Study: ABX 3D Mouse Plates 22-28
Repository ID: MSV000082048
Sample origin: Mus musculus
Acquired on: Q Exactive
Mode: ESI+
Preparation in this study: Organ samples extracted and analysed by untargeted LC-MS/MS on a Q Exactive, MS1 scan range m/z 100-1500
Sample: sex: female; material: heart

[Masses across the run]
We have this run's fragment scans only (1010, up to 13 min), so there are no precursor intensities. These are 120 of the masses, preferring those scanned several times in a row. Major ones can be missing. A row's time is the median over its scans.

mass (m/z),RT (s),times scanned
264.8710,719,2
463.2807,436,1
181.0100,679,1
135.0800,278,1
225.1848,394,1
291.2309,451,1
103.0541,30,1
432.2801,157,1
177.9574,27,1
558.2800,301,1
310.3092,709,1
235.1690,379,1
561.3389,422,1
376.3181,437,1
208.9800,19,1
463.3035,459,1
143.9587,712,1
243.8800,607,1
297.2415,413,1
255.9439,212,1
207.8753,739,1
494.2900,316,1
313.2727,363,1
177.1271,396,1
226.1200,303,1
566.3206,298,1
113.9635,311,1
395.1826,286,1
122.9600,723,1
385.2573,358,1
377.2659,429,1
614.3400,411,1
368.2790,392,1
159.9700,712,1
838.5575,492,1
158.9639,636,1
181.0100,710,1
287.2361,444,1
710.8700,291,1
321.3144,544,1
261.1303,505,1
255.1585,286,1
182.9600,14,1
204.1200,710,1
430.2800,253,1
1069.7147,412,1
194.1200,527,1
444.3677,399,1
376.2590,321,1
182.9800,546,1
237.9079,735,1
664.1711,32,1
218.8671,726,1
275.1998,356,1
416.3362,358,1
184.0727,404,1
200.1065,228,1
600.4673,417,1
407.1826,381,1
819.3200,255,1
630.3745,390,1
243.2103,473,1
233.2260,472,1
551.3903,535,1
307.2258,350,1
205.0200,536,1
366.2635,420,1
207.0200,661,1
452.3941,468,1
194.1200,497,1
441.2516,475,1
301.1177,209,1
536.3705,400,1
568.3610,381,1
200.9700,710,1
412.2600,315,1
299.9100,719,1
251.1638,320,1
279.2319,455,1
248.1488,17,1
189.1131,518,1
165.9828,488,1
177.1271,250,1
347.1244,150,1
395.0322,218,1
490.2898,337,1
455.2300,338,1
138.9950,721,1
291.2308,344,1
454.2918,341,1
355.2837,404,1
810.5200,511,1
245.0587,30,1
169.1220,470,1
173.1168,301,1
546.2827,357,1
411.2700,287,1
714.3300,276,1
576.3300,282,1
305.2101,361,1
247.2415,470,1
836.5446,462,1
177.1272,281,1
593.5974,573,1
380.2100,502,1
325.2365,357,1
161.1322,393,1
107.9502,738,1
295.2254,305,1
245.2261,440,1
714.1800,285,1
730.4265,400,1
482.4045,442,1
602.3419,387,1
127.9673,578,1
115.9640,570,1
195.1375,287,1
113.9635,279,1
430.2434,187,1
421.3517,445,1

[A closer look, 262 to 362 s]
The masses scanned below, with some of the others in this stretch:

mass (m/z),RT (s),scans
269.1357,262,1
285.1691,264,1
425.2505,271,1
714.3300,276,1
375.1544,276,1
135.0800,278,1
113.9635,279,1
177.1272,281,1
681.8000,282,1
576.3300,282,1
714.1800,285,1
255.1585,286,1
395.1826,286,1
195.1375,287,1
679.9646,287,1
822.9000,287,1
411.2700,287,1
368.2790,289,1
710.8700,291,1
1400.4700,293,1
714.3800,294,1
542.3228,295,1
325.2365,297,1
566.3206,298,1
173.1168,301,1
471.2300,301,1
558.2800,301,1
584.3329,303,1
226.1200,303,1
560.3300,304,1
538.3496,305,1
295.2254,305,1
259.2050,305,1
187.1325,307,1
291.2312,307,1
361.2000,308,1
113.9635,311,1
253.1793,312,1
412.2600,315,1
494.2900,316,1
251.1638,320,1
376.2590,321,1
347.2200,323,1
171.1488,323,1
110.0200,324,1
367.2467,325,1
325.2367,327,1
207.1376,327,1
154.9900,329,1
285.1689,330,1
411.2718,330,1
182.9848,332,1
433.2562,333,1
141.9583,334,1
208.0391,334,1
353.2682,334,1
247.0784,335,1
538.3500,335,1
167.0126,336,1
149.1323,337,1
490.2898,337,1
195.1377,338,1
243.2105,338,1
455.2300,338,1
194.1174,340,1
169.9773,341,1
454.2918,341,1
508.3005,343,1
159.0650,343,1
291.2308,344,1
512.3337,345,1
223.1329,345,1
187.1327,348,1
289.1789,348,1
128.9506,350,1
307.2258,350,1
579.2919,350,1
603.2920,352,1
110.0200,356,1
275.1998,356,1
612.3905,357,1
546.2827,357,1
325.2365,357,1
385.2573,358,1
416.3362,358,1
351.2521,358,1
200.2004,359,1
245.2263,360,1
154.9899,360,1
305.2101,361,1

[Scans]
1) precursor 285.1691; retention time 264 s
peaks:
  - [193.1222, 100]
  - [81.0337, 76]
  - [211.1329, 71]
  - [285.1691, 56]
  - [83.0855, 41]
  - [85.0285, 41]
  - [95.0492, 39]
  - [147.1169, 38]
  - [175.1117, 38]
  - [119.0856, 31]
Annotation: Ion formula C15H25O5+; adduct and structure open. Estimated probability 1.00. Class: Fatty Acyls.
Peaks: 81.0337: C5H5O+; 83.0855: C6H11+; 85.0285: C4H5O2+; 95.0492: C6H7O+; 119.0856: C9H11+; 147.1169: C11H15+; 175.1117: C12H15O+; 193.1222: C12H17O2+ (C3H8O3 lost); 211.1329: C12H19O3+ (C3H6O2 lost); 285.1691: C15H25O5+ precursor

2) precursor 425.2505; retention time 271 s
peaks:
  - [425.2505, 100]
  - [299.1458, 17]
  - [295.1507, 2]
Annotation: Ion formula C21H38NaO7+; adduct and structure open. Estimated probability 0.95.
Peaks: 295.1507: C14H24NaO5+; 299.1458: C13H24NaO6+; 425.2505: C21H38NaO7+ precursor

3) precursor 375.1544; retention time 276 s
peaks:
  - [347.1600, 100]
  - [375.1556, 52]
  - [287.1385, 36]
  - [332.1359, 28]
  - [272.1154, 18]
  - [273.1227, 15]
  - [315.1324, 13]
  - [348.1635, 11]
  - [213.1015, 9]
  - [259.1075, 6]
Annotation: Ion C19H23N2O6+, likely [M+H]+ of C19H22N2O6; structure open. Estimated probability 0.87.
Structure candidates for C19H22N2O6 [M+H]+, most likely first: Cc1c(C=O)[nH]c(Cc2[nH]c(C=O)c(C)c2CCC(=O)O)c1CCC(=O)O 0.27; COC(=O)CCc1c(C=O)[nH]c(C=C2NC(=O)C(CCC(=O)O)=C2C)c1C (in silico) 0.04; COC(=O)CCc1c(C=C2NC(=O)C(C)=C2CCC(=O)O)[nH]c(C=O)c1C (in silico) 0.03; none of these 0.66
Peaks: 213.1015: C13H13N2O+; 259.1075: C14H15N2O3+; 272.1154: C15H16N2O3+•; 273.1227: C15H17N2O3+; 287.1385: C16H19N2O3+ (C3H4O3 lost); 332.1359: C17H20N2O5+•; 347.1600: C18H23N2O5+ (CO lost); 375.1556: C19H23N2O6+ precursor

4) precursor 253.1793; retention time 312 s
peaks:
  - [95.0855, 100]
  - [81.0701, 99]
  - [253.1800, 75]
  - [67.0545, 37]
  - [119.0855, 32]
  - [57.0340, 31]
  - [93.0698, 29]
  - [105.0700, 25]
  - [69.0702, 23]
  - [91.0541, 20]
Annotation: Ion formula C15H25O3+; adduct and structure open. Estimated probability 1.00.
Peaks: 57.0340: C3H5O+; 67.0545: C5H7+; 69.0702: C5H9+; 81.0701: C6H9+; 91.0541: C7H7+; 93.0698: C7H9+; 95.0855: C7H11+; 105.0700: C8H9+; 119.0855: C9H11+; 253.1800: C15H25O3+ precursor

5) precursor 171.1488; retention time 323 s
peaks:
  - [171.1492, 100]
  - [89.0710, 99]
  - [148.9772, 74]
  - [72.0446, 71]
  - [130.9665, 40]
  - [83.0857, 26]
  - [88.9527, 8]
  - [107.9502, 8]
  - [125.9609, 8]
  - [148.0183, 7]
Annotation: Tentatively 3-Cyclohexyl-1,1-dimethylurea, CN(C)C(=O)NC1CCCCC1 (C9H18N2O, [M+H]+). Estimated probability 0.59.
Structure candidates for C9H18N2O [M+H]+, most likely first: 3-Cyclohexyl-1,1-dimethylurea, CN(C)C(=O)NC1CCCCC1 0.59; none of these 0.41
Peaks: 72.0446: C3H6NO+ (C6H13N lost); 83.0857: C6H11+ (C3H8N2O lost); 89.0710: C3H9N2O+ (C6H10 lost); 171.1492: C9H19N2O+ precursor

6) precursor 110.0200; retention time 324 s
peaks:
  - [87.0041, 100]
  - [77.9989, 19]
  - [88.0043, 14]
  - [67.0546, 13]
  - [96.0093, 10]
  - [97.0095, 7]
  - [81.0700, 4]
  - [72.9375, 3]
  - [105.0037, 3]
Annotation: Reads as inorganic or metal-containing ion. This scan alone may not settle the call. Estimated probability 0.89.

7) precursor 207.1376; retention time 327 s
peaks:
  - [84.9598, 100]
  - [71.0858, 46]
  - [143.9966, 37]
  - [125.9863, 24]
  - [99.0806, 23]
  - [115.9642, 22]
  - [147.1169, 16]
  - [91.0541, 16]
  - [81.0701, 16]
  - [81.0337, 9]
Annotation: Tentative composition C13H19O2+. This scan alone may not settle the call. Much of the strong signal is not assigned to this ion.

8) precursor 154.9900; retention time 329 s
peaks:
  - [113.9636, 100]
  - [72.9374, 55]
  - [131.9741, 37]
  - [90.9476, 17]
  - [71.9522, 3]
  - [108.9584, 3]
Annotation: Reads as inorganic or metal-containing ion. Estimated probability 0.80.

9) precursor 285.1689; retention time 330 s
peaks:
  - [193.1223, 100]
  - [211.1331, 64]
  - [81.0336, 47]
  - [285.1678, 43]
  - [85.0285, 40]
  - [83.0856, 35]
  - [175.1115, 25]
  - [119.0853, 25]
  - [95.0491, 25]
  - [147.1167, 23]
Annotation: Ion formula C15H25O5+; adduct and structure open. Estimated probability 1.00. Class: Fatty Acyls.
Peaks: 81.0336: C5H5O+; 83.0856: C6H11+; 85.0285: C4H5O2+; 95.0491: C6H7O+; 119.0853: C9H11+; 147.1167: C11H15+; 175.1115: C12H15O+; 193.1223: C12H17O2+ (C3H8O3 lost); 211.1331: C12H19O3+ (C3H6O2 lost); 285.1678: C15H25O5+ precursor

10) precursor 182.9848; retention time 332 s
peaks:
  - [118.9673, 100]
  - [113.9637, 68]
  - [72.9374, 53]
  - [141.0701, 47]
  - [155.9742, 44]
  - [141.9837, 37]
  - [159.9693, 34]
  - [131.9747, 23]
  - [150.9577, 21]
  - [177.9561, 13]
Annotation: Reads as inorganic or metal-containing ion. Estimated probability 0.80.

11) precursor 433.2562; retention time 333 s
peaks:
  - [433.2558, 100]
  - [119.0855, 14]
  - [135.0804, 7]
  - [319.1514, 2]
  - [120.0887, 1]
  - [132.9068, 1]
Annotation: Low-mass fragments fit 135.0804 C9H11O+, 119.0855 C9H11+. No confident formula. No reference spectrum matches.

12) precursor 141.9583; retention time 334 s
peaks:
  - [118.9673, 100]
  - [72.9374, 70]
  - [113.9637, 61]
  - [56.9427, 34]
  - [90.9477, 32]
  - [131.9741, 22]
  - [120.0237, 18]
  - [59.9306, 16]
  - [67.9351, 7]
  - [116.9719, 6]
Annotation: Reads as inorganic or metal-containing ion. Estimated probability 0.80.

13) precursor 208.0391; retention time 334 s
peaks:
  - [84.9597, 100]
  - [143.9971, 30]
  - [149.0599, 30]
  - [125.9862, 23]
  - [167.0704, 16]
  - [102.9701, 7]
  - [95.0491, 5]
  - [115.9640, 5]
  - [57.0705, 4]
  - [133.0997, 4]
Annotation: Reads as inorganic or metal-containing ion. Estimated probability 0.80.

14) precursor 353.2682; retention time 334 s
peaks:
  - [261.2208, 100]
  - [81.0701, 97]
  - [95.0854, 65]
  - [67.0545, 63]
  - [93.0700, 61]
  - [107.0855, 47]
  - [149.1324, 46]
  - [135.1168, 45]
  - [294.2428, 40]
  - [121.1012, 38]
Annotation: A weak lead: MG 18:3, C21H36O4, [M+H]+. Estimated probability 0.57.
Peaks: 67.0545: C5H7+; 81.0701: C6H9+; 93.0700: C7H9+; 95.0854: C7H11+; 107.0855: C8H11+; 121.1012: C9H13+; 135.1168: C10H15+; 149.1324: C11H17+; 261.2208: C18H29O+ (C3H8O3 lost)

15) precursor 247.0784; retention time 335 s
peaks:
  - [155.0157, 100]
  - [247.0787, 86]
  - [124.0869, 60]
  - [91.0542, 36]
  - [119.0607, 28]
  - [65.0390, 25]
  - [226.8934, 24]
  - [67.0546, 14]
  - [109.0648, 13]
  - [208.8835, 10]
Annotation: [M+H]+ of C14H14O2S, probably 1-methyl-4-(4-methylphenyl)sulfonylbenzene, Cc1ccc(S(=O)(=O)c2ccc(C)cc2)cc1. Estimated probability 0.74. Class: Benzene and substituted derivatives.
Structure candidates for C14H14O2S [M+H]+, most likely first: 1-methyl-4-(4-methylphenyl)sulfonylbenzene, Cc1ccc(S(=O)(=O)c2ccc(C)cc2)cc1 0.74; none of these 0.26
Peaks: 65.0390: C5H5+; 67.0546: C5H7+; 91.0542: C7H7+ (piece *c1ccc(C)cc1); 109.0648: C7H9O+; 155.0157: C7H7O2S+ (piece *S(=O)(=O)c1ccc(C)cc1); 247.0787: C14H15O2S+ precursor

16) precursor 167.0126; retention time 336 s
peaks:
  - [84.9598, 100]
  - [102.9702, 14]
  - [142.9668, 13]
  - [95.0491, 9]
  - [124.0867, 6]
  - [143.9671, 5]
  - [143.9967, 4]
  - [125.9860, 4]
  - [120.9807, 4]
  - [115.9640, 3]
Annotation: Reads as inorganic or metal-containing ion. Estimated probability 0.80.

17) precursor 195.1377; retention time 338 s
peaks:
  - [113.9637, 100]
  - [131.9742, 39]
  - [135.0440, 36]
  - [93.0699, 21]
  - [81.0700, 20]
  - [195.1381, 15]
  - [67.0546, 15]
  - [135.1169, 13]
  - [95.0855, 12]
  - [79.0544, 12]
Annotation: Ion formula C12H19O2+; adduct and structure open. Much of the strong signal is not assigned to this ion.

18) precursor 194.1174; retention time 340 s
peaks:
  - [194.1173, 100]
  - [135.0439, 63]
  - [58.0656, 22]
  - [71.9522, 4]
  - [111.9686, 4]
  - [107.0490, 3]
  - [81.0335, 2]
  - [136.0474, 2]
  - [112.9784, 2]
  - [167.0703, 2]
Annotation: Tentatively (4-carboxyphenyl)methyl-trimethylazanium, C[N+](C)(C)Cc1ccc(C(=O)O)cc1 (C11H16NO2, [M]+). Estimated probability 0.57.
Structure candidates for C11H16NO2 [M]+, most likely first: (4-carboxyphenyl)methyl-trimethylazanium, C[N+](C)(C)Cc1ccc(C(=O)O)cc1 0.57; (3-carboxyphenyl)methyl-trimethylazanium, C[N+](C)(C)Cc1cccc(C(=O)O)c1 0.06; none of these 0.37
Peaks: 58.0656: C3H8N+; 107.0490: C7H7O+ (C4H9NO lost); 135.0439: C8H7O2+ (C3H9N lost); 194.1173: C11H16NO2+ precursor

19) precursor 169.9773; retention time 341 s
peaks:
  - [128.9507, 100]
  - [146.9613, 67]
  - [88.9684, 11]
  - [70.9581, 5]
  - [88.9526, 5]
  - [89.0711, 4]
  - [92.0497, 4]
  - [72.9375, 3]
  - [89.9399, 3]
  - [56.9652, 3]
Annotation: Reads as inorganic or metal-containing ion. Estimated probability 0.80.

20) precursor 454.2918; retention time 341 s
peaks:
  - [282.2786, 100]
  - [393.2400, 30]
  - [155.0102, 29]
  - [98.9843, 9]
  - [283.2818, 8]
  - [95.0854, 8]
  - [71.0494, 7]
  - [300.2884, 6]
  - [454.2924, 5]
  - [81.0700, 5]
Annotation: Probably LPE 16:0, C21H44NO7P, as [M+H]+. Estimated probability 0.82.
Peaks: 71.0494: C4H7O+; 81.0700: C6H9+; 95.0854: C7H11+; 98.9843: H4O4P+; 155.0102: C3H8O5P+; 282.2786: C18H36NO+; 300.2884: C18H38NO2+; 393.2400: C19H38O6P+ (C2H7NO lost); 454.2924: C21H45NO7P+ precursor

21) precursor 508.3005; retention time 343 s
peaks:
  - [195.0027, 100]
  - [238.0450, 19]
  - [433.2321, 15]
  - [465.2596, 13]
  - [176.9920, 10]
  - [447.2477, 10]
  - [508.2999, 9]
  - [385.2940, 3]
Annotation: Ion C22H48NNaO8P+, likely [M+Na]+ of C22H48NO8P; structure open. Estimated probability 0.73.
Peaks: 176.9920: C3H7NaO5P+; 195.0027: C3H9NaO6P+; 238.0450: C5H14NNaO6P+; 433.2321: C19H39NaO7P+ (C3H9NO lost); 447.2477: C20H41NaO7P+ (C2H7NO lost); 465.2596: C20H43NaO8P+ (C2H5N lost); 508.2999: C22H48NNaO8P+ precursor

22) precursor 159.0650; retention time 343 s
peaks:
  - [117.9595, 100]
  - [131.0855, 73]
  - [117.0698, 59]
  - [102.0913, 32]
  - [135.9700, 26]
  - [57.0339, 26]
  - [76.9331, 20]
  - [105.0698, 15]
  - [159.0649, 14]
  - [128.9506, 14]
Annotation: Tentative composition C7H11O4+. This scan alone may not settle the call.

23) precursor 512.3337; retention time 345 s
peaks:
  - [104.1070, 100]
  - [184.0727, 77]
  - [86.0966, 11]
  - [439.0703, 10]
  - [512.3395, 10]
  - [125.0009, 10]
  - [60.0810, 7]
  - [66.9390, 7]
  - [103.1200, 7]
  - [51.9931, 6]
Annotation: A weak lead: LPC 16:0;O, C24H50NO8P, [M+H]+. Estimated probability 0.97.
Peaks: 60.0810: C3H10N+; 86.0966: C5H12N+; 104.1070: C5H14NO+; 184.0727: C5H15NO4P+; 512.3395: C24H51NO8P+ precursor

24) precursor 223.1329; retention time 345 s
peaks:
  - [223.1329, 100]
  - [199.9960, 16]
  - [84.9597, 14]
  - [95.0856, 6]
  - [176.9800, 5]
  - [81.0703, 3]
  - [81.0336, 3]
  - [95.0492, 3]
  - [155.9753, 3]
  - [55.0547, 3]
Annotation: Ion formula C13H19O3+; adduct and structure open. This scan alone may not settle the call.

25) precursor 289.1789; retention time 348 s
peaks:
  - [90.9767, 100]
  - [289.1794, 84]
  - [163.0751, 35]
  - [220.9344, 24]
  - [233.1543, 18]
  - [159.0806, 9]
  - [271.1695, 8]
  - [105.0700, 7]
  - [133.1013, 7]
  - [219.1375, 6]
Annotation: Tentative composition C18H25O3+.

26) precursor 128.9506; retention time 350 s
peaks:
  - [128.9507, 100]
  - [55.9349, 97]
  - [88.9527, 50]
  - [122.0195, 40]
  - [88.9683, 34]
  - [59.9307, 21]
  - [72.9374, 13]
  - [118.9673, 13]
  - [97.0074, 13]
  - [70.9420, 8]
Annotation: Reads as inorganic or metal-containing ion. Estimated probability 0.80.

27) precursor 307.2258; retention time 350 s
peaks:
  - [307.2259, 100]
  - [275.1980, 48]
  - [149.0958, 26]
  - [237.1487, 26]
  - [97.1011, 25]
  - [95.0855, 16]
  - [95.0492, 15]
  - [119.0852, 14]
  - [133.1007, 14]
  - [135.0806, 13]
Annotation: Ion formula C19H31O3+; adduct and structure open. Estimated probability 0.99.
Peaks: 95.0492: C6H7O+; 95.0855: C7H11+; 97.1011: C7H13+; 119.0852: C9H11+; 133.1007: C10H13+; 135.0806: C9H11O+; 149.0958: C10H13O+; 237.1487: C14H21O3+ (C5H10 lost); 307.2259: C19H31O3+ precursor

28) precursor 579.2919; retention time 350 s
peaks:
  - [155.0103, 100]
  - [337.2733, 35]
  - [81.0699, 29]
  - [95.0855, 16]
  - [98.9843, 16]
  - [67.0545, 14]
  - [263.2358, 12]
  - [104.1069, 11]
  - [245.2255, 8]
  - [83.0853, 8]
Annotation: Tentative composition C27H48O11P+. Estimated probability 0.81. Class: Glycerophospholipids.
Peaks: 67.0545: C5H7+; 81.0699: C6H9+; 83.0853: C6H11+; 95.0855: C7H11+; 98.9843: H4O4P+; 155.0103: C3H8O5P+; 245.2255: C18H29+; 263.2358: C18H31O+; 337.2733: C21H37O3+

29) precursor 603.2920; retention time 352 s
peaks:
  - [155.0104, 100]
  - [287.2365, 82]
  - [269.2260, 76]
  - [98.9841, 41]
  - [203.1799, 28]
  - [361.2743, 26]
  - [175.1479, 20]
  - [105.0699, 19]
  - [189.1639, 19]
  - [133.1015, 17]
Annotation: Tentative composition C29H48O11P+. Estimated probability 0.69.
Peaks: 98.9841: H4O4P+; 105.0699: C8H9+; 133.1015: C10H13+; 155.0104: C3H8O5P+; 175.1479: C13H19+; 189.1639: C14H21+; 203.1799: C15H23+; 269.2260: C20H29+; 287.2365: C20H31O+; 361.2743: C23H37O3+

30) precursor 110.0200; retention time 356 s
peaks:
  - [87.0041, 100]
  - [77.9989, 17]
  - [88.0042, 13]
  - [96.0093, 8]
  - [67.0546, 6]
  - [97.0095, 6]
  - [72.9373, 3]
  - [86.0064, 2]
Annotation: Reads as inorganic or metal-containing ion. This scan alone may not settle the call. Estimated probability 0.89.

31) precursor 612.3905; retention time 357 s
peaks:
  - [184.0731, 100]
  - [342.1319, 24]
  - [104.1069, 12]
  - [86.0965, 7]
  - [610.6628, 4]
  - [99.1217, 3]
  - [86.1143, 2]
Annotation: Low-mass fragments fit 104.1069 C5H14NO+, 86.0965 C5H12N+. No confident formula. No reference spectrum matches.

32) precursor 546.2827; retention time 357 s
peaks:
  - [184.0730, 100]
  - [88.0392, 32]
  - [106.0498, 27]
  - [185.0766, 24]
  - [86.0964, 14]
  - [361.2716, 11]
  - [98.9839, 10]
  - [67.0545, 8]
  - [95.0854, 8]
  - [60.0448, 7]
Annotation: A weak lead: LPS 20:4, C26H44NO9P, [M+H]+. Estimated probability 0.63.
Peaks: 60.0448: C2H6NO+; 67.0545: C5H7+; 86.0964: C5H12N+; 88.0392: C3H6NO2+; 95.0854: C7H11+; 98.9839: H4O4P+; 106.0498: C3H8NO3+; 184.0730: C5H15NO4P+

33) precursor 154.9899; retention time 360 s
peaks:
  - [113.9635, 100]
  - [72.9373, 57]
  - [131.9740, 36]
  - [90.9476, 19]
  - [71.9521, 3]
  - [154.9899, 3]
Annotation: Reads as inorganic or metal-containing ion. Estimated probability 0.80.

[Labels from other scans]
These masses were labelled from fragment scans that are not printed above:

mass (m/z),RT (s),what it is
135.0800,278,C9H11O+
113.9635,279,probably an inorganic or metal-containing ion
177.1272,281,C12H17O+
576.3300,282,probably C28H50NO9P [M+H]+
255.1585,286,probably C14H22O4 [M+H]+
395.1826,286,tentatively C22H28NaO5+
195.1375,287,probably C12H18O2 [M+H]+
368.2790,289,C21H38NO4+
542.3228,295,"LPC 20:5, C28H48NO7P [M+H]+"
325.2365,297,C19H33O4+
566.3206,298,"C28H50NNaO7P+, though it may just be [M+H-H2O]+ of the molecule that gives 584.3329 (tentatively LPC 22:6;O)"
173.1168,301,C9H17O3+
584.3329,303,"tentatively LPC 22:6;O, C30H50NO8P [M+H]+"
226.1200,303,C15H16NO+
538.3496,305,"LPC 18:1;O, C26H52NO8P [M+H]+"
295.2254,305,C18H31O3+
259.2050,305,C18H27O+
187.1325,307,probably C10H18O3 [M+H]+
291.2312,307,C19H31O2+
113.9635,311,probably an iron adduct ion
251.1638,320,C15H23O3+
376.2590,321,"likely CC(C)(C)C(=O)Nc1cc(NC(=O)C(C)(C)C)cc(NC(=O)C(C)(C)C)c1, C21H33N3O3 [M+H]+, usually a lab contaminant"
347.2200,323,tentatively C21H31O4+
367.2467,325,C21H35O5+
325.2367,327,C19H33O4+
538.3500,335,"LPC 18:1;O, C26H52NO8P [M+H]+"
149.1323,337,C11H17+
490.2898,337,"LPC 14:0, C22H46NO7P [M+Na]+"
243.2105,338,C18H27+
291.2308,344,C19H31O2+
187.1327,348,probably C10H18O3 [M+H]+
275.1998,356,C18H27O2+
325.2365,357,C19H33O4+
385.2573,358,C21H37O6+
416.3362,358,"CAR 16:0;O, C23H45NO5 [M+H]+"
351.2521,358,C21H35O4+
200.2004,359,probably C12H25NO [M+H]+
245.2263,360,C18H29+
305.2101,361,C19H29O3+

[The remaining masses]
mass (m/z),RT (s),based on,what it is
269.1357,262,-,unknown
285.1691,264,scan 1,C15H25O5+
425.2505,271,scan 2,C21H38NaO7+
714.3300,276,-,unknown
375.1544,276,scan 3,probably C19H22N2O6 [M+H]+
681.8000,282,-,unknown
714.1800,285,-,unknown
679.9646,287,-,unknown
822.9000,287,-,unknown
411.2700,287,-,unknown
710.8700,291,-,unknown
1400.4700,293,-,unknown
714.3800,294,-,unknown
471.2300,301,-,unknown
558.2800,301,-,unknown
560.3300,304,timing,probably [M+Na]+ of the molecule that gives 538.3496 (LPC 18:1;O)
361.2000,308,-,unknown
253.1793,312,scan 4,C15H25O3+
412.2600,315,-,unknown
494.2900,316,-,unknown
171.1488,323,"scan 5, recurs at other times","tentatively 3-Cyclohexyl-1,1-dimethylurea, C9H18N2O [M+H]+ (perhaps background, or a peak's tail)"
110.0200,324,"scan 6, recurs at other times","probably an inorganic or metal-containing ion (perhaps background, or a peak's tail)"
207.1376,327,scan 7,tentatively C13H19O2+ (the spectrum may be mixed)
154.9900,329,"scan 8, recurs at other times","probably an inorganic or metal-containing ion (perhaps background, or a peak's tail)"
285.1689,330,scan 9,C15H25O5+
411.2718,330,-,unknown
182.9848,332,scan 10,probably an inorganic or metal-containing ion
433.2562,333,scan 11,unknown
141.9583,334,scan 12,probably an inorganic or metal-containing ion
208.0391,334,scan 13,probably an inorganic or metal-containing ion
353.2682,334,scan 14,"tentatively MG 18:3, C21H36O4 [M+H]+"
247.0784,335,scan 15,"likely 1-methyl-4-(4-methylphenyl)sulfonylbenzene, C14H14O2S [M+H]+, usually a lab contaminant"
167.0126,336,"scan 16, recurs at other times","probably an inorganic or metal-containing ion (perhaps background, or a peak's tail)"
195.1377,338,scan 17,probably C12H19O2+ (the spectrum may be mixed)
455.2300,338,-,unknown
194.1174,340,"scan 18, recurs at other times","tentatively (4-carboxyphenyl)methyl-trimethylazanium, C11H16NO2 [M]+, usually a lab contaminant (perhaps background, or a peak's tail)"
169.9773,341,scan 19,probably an inorganic or metal-containing ion
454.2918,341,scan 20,"likely LPE 16:0, C21H44NO7P [M+H]+"
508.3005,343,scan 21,probably C22H48NO8P [M+Na]+
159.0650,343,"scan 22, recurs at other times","tentatively C7H11O4+ (perhaps background, or a peak's tail)"
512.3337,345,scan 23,"tentatively LPC 16:0;O, C24H50NO8P [M+H]+"
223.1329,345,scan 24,probably C13H19O3+
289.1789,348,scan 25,tentatively C18H25O3+
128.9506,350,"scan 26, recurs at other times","probably an inorganic or metal-containing ion (perhaps background, or a peak's tail)"
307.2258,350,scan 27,C19H31O3+
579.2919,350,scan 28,tentatively C27H48O11P+
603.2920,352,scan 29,tentatively C29H48O11P+
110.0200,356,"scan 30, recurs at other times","probably an inorganic or metal-containing ion (perhaps background, or a peak's tail)"
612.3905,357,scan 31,unknown
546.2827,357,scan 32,"tentatively LPS 20:4, C26H44NO9P [M+H]+"
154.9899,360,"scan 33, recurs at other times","probably an inorganic or metal-containing ion (perhaps background, or a peak's tail)"

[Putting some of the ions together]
- At 305 s, 2 masses probably come from one molecule, LPC 18:1;O (C26H52NO8P): 538.3496 [M+H]+ and 560.3300 [M+Na]+.